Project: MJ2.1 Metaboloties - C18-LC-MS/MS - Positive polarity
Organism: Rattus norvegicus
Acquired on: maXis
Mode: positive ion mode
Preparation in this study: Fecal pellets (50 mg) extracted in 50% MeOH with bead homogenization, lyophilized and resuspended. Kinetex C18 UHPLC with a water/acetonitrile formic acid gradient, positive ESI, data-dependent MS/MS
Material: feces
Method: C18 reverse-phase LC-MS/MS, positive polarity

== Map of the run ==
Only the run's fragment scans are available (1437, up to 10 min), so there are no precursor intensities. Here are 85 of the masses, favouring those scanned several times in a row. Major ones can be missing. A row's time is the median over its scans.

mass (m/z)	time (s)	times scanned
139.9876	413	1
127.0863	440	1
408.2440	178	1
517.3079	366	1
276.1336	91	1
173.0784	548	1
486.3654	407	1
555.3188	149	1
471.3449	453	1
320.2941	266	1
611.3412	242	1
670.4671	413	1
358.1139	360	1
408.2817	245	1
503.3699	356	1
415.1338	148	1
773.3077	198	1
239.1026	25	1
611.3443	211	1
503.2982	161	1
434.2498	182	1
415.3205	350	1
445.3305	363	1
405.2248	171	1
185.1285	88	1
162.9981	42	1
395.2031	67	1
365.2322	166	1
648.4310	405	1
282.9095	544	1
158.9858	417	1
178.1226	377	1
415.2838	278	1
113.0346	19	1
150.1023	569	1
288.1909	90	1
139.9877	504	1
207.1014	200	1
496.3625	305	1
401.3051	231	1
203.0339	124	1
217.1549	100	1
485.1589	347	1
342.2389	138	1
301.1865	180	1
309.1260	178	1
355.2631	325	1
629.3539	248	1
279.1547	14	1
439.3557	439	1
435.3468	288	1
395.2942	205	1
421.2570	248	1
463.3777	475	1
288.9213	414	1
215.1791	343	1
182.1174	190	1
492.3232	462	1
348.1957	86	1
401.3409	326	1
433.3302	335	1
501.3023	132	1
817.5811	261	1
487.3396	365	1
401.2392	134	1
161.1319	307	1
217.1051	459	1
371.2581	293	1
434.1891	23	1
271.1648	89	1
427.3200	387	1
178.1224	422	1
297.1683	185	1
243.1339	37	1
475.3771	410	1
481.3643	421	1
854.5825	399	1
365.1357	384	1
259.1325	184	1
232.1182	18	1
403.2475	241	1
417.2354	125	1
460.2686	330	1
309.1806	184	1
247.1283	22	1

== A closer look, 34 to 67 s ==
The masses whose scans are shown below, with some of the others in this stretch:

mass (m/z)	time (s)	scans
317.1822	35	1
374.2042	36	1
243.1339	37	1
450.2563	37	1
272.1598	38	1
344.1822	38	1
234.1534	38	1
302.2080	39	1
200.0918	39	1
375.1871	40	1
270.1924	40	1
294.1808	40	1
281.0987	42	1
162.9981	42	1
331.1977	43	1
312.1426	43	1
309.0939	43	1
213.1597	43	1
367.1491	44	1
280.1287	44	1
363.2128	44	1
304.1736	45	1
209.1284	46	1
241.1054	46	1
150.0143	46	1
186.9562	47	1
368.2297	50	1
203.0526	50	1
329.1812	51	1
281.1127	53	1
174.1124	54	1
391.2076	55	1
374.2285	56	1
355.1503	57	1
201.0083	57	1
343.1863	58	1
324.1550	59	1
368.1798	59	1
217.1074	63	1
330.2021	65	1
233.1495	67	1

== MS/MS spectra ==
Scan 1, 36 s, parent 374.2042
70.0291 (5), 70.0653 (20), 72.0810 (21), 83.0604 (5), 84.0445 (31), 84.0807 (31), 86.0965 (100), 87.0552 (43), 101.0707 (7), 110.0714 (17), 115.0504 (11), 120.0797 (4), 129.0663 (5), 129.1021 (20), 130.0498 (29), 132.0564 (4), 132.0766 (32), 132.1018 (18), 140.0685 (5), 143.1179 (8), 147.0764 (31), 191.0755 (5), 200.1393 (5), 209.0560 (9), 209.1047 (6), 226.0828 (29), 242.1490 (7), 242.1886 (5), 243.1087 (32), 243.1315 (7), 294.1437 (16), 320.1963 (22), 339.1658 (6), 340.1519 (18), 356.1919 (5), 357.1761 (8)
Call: Likely formula C15H27N5O6 ([M+H]+, ion C15H28N5O6+). Likely class: Polypeptides.
Structure candidates for C15H27N5O6 [M+H]+, most likely first: Asn-Gln-Ile, CCC(C)C(NC(=O)C(CCC(N)=O)NC(=O)C(N)CC(N)=O)C(=O)O (0.09); Asn-Gln-Leu, CC(C)CC(NC(=O)C(CCC(N)=O)NC(=O)C(N)CC(N)=O)C(=O)O (0.07); something else (0.84)
Assigned peaks: 70.0291 = C3H4NO+; 70.0653 = C4H8N+; 72.0810 = C4H10N+; 83.0604 = C4H7N2+; 84.0445 = C4H6NO+; 84.0807 = C5H10N+; 86.0965 = C5H12N+; 87.0552 = C3H7N2O+; 101.0707 = C4H9N2O+; 110.0714 = C5H8N3+; 115.0504 = C4H7N2O2+; 129.0663 = C5H9N2O2+; 129.1021 = C6H13N2O+; 130.0498 = C5H8NO3+; 132.0766 = C4H10N3O2+; 132.1018 = C6H14NO2+; 143.1179 = C7H15N2O+; 147.0764 = C5H11N2O3+; 200.1393 = C9H18N3O2+; 226.0828 = C9H12N3O4+; 242.1490 = C11H20N3O3+; 243.1087 = C9H15N4O4+; 294.1437 = C14H20N3O4+; 339.1658 = C15H23N4O5+ (H2O + NH3 lost); 356.1919 = C15H26N5O5+ (H2O lost); 357.1761 = C15H25N4O6+ (NH3 lost)

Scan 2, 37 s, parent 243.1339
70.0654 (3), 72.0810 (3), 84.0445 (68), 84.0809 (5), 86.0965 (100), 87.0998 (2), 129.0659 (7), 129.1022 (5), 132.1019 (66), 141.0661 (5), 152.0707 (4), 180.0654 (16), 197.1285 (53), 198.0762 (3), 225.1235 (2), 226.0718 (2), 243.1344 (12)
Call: Composition C11H19N2O4+; not identified further. Likely class: Carboxylic acids and derivatives.
Assigned peaks: 84.0445 = C4H6NO+; 84.0809 = C5H10N+; 86.0965 = C5H12N+; 129.0659 = C5H9N2O2+; 129.1022 = C6H13N2O+; 132.1019 = C6H14NO2+; 141.0661 = C6H9N2O2+; 152.0707 = C8H10NO2+ (C3H9NO2 lost); 180.0654 = C9H10NO3+; 197.1285 = C10H17N2O2+ (CH2O2 lost); 243.1344 = C11H19N2O4+ precursor

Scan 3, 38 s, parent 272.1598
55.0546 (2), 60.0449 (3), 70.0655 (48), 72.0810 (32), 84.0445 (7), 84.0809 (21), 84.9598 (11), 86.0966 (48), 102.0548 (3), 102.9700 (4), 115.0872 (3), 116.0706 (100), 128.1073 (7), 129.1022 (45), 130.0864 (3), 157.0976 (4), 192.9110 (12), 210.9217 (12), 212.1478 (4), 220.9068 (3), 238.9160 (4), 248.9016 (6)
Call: Likely formula C12H21N3O4 ([M+H]+, ion C12H22N3O4+).
Structure candidates for C12H21N3O4 [M+H]+, most likely first: Val-Gly-Pro, CC(C)C(N)C(=O)NCC(=O)N1CCCC1C(=O)O (0.08); Gly-Val-Pro, CC(C)C(NC(=O)CN)C(=O)N1CCCC1C(=O)O (0.08); something else (0.84)
Assigned peaks: 70.0655 = C4H8N+; 72.0810 = C4H10N+; 84.0445 = C4H6NO+; 84.0809 = C5H10N+; 86.0966 = C5H12N+; 116.0706 = C5H10NO2+; 128.1073 = C7H14NO+; 129.1022 = C6H13N2O+

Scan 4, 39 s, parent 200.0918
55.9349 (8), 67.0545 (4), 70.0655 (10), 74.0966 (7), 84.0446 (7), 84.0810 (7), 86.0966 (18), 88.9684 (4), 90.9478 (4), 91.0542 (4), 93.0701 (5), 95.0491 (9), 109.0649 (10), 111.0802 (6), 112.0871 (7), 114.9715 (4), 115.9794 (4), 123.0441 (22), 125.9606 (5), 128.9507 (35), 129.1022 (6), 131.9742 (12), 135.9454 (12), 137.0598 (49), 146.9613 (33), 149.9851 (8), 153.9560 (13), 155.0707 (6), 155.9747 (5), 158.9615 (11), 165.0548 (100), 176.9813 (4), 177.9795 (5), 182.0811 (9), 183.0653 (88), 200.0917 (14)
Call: Composition C9H14NO4+; not identified further.
Assigned peaks: 67.0545 = C5H7+; 93.0701 = C7H9+; 95.0491 = C6H7O+; 109.0649 = C7H9O+ (C2H5NO3 lost); 111.0802 = C7H11O+ (C2H3NO3 lost); 123.0441 = C7H7O2+ (C2H7NO2 lost); 137.0598 = C8H9O2+ (CH5NO2 lost); 155.0707 = C8H11O3+ (CH3NO lost); 165.0548 = C9H9O3+ (H2O + NH3 lost); 182.0811 = C9H12NO3+ (H2O lost); 183.0653 = C9H11O4+ (NH3 lost); 200.0917 = C9H14NO4+ precursor

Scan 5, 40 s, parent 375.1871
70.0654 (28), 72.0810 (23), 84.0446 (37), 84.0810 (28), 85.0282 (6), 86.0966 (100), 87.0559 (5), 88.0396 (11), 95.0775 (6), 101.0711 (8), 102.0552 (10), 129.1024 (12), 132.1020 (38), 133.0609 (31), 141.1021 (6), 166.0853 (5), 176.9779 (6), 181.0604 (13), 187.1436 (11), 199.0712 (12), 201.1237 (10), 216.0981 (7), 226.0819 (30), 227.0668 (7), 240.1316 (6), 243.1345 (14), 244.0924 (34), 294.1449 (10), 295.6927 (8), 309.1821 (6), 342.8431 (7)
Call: Likely formula C15H26N4O7 ([M+H]+, ion C15H27N4O7+).
Assigned peaks: 70.0654 = C4H8N+; 72.0810 = C4H10N+; 84.0446 = C4H6NO+; 84.0810 = C5H10N+; 85.0282 = C4H5O2+; 86.0966 = C5H12N+; 87.0559 = C3H7N2O+; 88.0396 = C3H6NO2+; 101.0711 = C4H9N2O+; 102.0552 = C4H8NO2+; 129.1024 = C6H13N2O+; 132.1020 = C6H14NO2+; 133.0609 = C4H9N2O3+; 141.1021 = C7H13N2O+; 176.9779 = C3HN2O7+; 181.0604 = C8H9N2O3+; 187.1436 = C9H19N2O2+; 199.0712 = C8H11N2O4+; 201.1237 = C9H17N2O3+; 216.0981 = C8H14N3O4+; 226.0819 = C9H12N3O4+; 227.0668 = C9H11N2O5+; 243.1345 = C11H19N2O4+; 244.0924 = C9H14N3O5+; 294.1449 = C14H20N3O4+

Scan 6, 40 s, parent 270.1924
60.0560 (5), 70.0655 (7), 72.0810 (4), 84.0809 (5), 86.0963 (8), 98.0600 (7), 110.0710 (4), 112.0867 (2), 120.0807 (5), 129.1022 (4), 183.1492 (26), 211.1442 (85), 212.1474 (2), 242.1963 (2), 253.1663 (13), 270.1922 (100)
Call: Likely formula C12H23N5O2 ([M+H]+, ion C12H24N5O2+). Likely class: Carboxylic acids and derivatives.
Structure candidates for C12H23N5O2 [M+H]+, most likely first: cyclo(L-Leu-Arg), CC(C)CC1NC(=O)C(CCCNC(=N)N)NC1=O (0.44); CCC(C)C1NC(=O)C(CCCNC(=N)N)NC1=O (in silico) (0.07); something else (0.49)
Assigned peaks: 70.0655 = C4H8N+; 72.0810 = C4H10N+; 84.0809 = C5H10N+; 86.0963 = C5H12N+; 98.0600 = C5H8NO+; 110.0710 = C5H8N3+; 120.0807 = C8H10N+; 129.1022 = C6H13N2O+; 183.1492 = C10H19N2O+ (C2H5N3O lost); 211.1442 = C11H19N2O2+ (CH5N3 lost); 253.1663 = C12H21N4O2+ (NH3 lost); 270.1922 = C12H24N5O2+ precursor

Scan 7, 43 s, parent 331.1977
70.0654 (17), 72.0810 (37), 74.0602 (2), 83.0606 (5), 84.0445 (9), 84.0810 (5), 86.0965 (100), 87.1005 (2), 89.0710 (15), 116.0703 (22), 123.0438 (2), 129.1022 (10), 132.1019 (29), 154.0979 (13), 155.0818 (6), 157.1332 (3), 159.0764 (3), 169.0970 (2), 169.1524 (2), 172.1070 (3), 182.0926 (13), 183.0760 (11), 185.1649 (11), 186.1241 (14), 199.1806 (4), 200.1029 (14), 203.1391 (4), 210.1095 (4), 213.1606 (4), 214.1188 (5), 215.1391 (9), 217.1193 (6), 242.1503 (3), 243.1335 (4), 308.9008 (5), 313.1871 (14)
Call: Likely formula C14H26N4O5 ([M+H]+, ion C14H27N4O5+).
Assigned peaks: 70.0654 = C4H8N+; 72.0810 = C4H10N+; 83.0606 = C4H7N2+; 84.0445 = C4H6NO+; 84.0810 = C5H10N+; 86.0965 = C5H12N+; 89.0710 = C3H9N2O+; 116.0703 = C5H10NO2+; 129.1022 = C6H13N2O+; 132.1019 = C6H14NO2+; 154.0979 = C7H12N3O+; 155.0818 = C7H11N2O2+; 182.0926 = C8H12N3O2+; 183.0760 = C8H11N2O3+; 185.1649 = C10H21N2O+; 186.1241 = C8H16N3O2+; 199.1806 = C11H23N2O+; 200.1029 = C8H14N3O3+; 213.1606 = C11H21N2O2+; 214.1188 = C9H16N3O3+; 215.1391 = C10H19N2O3+; 217.1193 = C9H17N2O4+; 313.1871 = C14H25N4O4+ (H2O lost)

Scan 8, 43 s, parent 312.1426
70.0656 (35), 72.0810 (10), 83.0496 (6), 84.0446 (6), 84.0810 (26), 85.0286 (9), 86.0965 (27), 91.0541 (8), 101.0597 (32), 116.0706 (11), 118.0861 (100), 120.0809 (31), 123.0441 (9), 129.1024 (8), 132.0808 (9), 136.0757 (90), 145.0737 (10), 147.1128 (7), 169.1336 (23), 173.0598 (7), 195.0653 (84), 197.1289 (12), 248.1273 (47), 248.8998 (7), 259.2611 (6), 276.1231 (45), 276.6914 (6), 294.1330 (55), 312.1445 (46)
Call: Likely formula C15H21NO6 ([M+H]+, ion C15H22NO6+). A better scan would help confirm this.
Assigned peaks: 70.0656 = C4H8N+; 72.0810 = C4H10N+; 83.0496 = C5H7O+; 84.0446 = C4H6NO+; 84.0810 = C5H10N+; 85.0286 = C4H5O2+; 86.0965 = C5H12N+; 91.0541 = C7H7+; 101.0597 = C5H9O2+; 116.0706 = C5H10NO2+; 118.0861 = C5H12NO2+; 120.0809 = C8H10N+; 123.0441 = C7H7O2+; 132.0808 = C9H10N+; 136.0757 = C8H10NO+; 195.0653 = C10H11O4+; 248.1273 = C14H18NO3+ (CH2O2 + H2O lost); 276.1231 = C15H18NO4+ (2 H2O lost); 294.1330 = C15H20NO5+ (H2O lost); 312.1445 = C15H22NO6+ precursor

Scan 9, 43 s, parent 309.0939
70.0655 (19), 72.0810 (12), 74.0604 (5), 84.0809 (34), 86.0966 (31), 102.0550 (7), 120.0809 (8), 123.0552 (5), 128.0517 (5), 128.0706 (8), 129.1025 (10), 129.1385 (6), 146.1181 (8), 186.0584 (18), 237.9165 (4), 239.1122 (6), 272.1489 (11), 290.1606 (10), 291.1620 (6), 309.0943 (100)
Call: Small ions: 129.1385 C7H17N2+, 128.0706 C6H10NO2+, 123.0552 C6H7N2O+, 102.0550 C4H8NO2+, 86.0966 C5H12N+, 84.0809 C5H10N+, 74.0604 C3H8NO+, 72.0810 C4H10N+, 70.0655 C4H8N+. Possible markers: 86.0966 (leucine or isoleucine immonium), 84.0809 (lysine or pipecolate immonium), 70.0655 (proline immonium). No confident formula. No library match.

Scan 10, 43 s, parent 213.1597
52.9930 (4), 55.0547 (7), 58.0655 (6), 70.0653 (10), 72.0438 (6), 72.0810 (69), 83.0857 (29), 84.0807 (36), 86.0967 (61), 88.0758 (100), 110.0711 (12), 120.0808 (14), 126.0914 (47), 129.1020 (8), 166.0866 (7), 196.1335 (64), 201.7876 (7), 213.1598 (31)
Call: Composition C11H21N2O2+; not identified further.
Assigned peaks: 55.0547 = C4H7+; 58.0655 = C3H8N+; 70.0653 = C4H8N+; 72.0438 = C3H6NO+; 72.0810 = C4H10N+; 83.0857 = C6H11+; 84.0807 = C5H10N+; 86.0967 = C5H12N+; 88.0758 = C4H10NO+; 120.0808 = C8H10N+; 126.0914 = C7H12NO+ (C4H9NO lost); 129.1020 = C6H13N2O+ (C5H8O lost); 196.1335 = C11H18NO2+ (NH3 lost); 213.1598 = C11H21N2O2+ precursor

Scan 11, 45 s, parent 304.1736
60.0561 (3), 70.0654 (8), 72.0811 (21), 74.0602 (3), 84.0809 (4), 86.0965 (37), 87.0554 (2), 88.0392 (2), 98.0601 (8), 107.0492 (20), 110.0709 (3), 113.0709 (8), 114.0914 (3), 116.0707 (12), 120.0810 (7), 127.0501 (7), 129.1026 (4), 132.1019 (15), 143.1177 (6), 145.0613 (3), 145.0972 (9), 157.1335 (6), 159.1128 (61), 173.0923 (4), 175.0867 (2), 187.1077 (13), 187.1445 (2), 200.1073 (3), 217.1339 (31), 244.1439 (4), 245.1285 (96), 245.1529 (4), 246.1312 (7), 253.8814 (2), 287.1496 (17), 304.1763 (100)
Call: Likely formula C15H21N5O2 ([M+H]+, ion C15H22N5O2+).
Structure candidates for C15H21N5O2 [M+H]+, most likely first: N=C(N)NCCCC1NC(=O)C(Cc2ccccc2)NC1=O (0.15); something else (0.85)
Assigned peaks: 70.0654 = C4H8N+; 72.0811 = C4H10N+; 86.0965 = C5H12N+; 98.0601 = C5H8NO+; 107.0492 = C7H7O+; 113.0709 = C5H9N2O+; 116.0707 = C5H10NO2+; 120.0810 = C8H10N+; 127.0501 = C5H7N2O2+; 132.1019 = C6H14NO2+; 143.1177 = C7H15N2O+; 145.0972 = C6H13N2O2+; 157.1335 = C8H17N2O+; 159.1128 = C7H15N2O2+; 217.1339 = C13H17N2O+ (C2H5N3O lost); 245.1285 = C14H17N2O2+ (CH5N3 lost); 287.1496 = C15H19N4O2+ (NH3 lost); 304.1763 = C15H22N5O2+ precursor

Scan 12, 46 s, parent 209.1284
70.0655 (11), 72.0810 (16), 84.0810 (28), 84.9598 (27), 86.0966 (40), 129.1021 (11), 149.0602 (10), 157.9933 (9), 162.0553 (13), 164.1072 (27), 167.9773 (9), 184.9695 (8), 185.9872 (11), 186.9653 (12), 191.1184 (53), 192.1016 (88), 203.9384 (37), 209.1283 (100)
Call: Composition C11H17N2O2+; not identified further. A better scan would help confirm this.
Assigned peaks: 70.0655 = C4H8N+; 72.0810 = C4H10N+; 84.0810 = C5H10N+; 86.0966 = C5H12N+; 129.1021 = C6H13N2O+ (C5H4O lost); 149.0602 = C9H9O2+ (C2H8N2 lost); 164.1072 = C10H14NO+ (CH3NO lost); 191.1184 = C11H15N2O+ (H2O lost); 192.1016 = C11H14NO2+ (NH3 lost); 209.1283 = C11H17N2O2+ precursor

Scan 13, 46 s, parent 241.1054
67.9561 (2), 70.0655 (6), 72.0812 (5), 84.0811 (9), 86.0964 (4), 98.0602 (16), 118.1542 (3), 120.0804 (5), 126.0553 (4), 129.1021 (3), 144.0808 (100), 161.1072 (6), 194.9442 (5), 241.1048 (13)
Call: Small ions: 161.1072 C10H13N2+, 144.0808 C10H10N+, 98.0602 C5H8NO+, 84.0811 C5H10N+, 72.0812 C4H10N+, 70.0655 C4H8N+. Candidate ion formulas, none certain: C11H14N4NaO+, score 0.09. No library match.

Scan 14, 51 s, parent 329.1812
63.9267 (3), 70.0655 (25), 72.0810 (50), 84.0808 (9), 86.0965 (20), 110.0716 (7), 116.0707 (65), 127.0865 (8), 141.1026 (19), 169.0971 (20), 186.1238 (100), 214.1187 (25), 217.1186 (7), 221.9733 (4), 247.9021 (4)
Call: Tentatively Asn-Val-Pro, CC(C)C(NC(=O)C(N)CC(N)=O)C(=O)N1CCCC1C(=O)O or a related isomer (C14H24N4O5, [M+H]+). Likely class: Carboxylic acids and derivatives.
Assigned peaks: 70.0655 = C4H8N+; 72.0810 = C4H10N+; 84.0808 = C5H10N+; 86.0965 = C5H12N+; 110.0716 = C5H8N3+; 116.0707 = C5H10NO2+; 127.0865 = C6H11N2O+; 141.1026 = C7H13N2O+; 169.0971 = C8H13N2O2+; 186.1238 = C8H16N3O2+; 214.1187 = C9H16N3O3+; 217.1186 = C9H17N2O4+

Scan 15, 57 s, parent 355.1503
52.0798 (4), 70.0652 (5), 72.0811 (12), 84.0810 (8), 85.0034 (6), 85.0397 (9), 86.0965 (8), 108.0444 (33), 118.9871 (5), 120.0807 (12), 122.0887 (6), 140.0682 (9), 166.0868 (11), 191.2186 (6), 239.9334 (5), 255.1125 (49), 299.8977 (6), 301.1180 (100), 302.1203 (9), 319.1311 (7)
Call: Precursor loses 3 H2O to 301.1180. Small ions: 166.0868 C9H12NO2+, 120.0807 C8H10N+, 108.0444 C6H6NO+, 86.0965 C5H12N+, 85.0397 C3H5N2O+, 84.0810 C5H10N+, 72.0811 C4H10N+, 70.0652 C4H8N+. Candidate ion formulas, none certain: C16H23N2O7+, score 0.11. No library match.

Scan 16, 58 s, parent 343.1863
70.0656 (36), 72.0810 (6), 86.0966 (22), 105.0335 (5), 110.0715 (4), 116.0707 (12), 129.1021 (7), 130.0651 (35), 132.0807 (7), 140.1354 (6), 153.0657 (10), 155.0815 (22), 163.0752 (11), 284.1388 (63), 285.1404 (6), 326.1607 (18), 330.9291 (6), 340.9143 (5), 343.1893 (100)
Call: Tentative composition C17H23N6O2+.
Structure candidates for C17H22N6O2 [M+H]+, most likely first: NC(N)=NCCCC1NC(=O)C(Cc2c[nH]c3ccccc23)NC1=O (0.32); something else (0.68)
Assigned peaks: 70.0656 = C4H8N+; 72.0810 = C4H10N+; 86.0966 = C5H12N+; 105.0335 = C7H5O+; 110.0715 = C5H8N3+; 116.0707 = C5H10NO2+; 129.1021 = C6H13N2O+; 130.0651 = C9H8N+; 132.0807 = C9H10N+; 153.0657 = C7H9N2O2+; 155.0815 = C7H11N2O2+; 163.0752 = C10H11O2+; 284.1388 = C16H18N3O2+ (CH5N3 lost); 326.1607 = C17H20N5O2+ (NH3 lost); 343.1893 = C17H23N6O2+ precursor

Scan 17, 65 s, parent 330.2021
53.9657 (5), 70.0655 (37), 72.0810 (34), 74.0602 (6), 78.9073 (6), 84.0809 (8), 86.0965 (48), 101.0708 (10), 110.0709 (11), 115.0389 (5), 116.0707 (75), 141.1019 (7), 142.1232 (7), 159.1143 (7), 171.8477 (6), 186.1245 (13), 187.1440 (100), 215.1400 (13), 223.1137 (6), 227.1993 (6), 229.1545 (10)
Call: Likely formula C15H27N3O5 ([M+H]+, ion C15H28N3O5+).
Structure candidates for C15H27N3O5 [M+H]+, most likely first: Thr-Ile-Pro, CCC(C)C(NC(=O)C(N)C(C)O)C(=O)N1CCCC1C(=O)O (0.17); Thr-Leu-Pro, CC(C)CC(NC(=O)C(N)C(C)O)C(=O)N1CCCC1C(=O)O (0.09); something else (0.74)
Assigned peaks: 70.0655 = C4H8N+; 72.0810 = C4H10N+; 74.0602 = C3H8NO+; 84.0809 = C5H10N+; 86.0965 = C5H12N+; 101.0708 = C4H9N2O+; 110.0709 = C5H8N3+; 115.0389 = C5H7O3+; 116.0707 = C5H10NO2+; 141.1019 = C7H13N2O+; 142.1232 = C8H16NO+; 186.1245 = C8H16N3O2+; 187.1440 = C9H19N2O2+; 215.1400 = C10H19N2O3+; 229.1545 = C11H21N2O3+

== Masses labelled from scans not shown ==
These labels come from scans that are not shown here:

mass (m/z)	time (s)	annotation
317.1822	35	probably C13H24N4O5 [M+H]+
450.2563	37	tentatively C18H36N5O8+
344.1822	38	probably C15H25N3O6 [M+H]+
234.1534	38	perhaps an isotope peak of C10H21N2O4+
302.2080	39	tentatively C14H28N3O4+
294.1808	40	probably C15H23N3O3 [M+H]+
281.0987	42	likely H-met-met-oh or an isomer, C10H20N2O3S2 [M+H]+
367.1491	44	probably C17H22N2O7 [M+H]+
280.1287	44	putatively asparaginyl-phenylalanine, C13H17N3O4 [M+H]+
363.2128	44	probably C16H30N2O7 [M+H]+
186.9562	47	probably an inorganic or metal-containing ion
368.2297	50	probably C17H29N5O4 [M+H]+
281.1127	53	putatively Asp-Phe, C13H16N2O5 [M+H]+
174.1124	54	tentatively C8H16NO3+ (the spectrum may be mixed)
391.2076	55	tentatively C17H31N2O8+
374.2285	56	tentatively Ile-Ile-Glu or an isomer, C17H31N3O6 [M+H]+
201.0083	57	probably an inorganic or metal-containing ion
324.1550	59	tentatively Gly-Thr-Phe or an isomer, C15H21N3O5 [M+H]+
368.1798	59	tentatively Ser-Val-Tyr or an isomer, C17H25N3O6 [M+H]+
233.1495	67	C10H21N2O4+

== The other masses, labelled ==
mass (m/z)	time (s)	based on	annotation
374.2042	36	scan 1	probably C15H27N5O6 [M+H]+
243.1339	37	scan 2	C11H19N2O4+
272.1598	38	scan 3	probably C12H21N3O4 [M+H]+
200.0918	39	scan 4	C9H14NO4+
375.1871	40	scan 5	probably C15H26N4O7 [M+H]+
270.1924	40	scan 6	probably C12H23N5O2 [M+H]+
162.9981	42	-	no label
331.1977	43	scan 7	probably C14H26N4O5 [M+H]+
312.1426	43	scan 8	probably C15H21NO6 [M+H]+
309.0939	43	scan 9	no label
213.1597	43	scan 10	C11H21N2O2+
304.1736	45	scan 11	probably C15H21N5O2 [M+H]+
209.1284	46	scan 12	probably C11H17N2O2+
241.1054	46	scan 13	no label
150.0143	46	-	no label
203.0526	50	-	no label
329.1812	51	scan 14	tentatively Asn-Val-Pro or an isomer, C14H24N4O5 [M+H]+
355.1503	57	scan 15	no label
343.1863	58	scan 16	tentatively C17H23N6O2+
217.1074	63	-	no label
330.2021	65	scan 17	probably C15H27N3O5 [M+H]+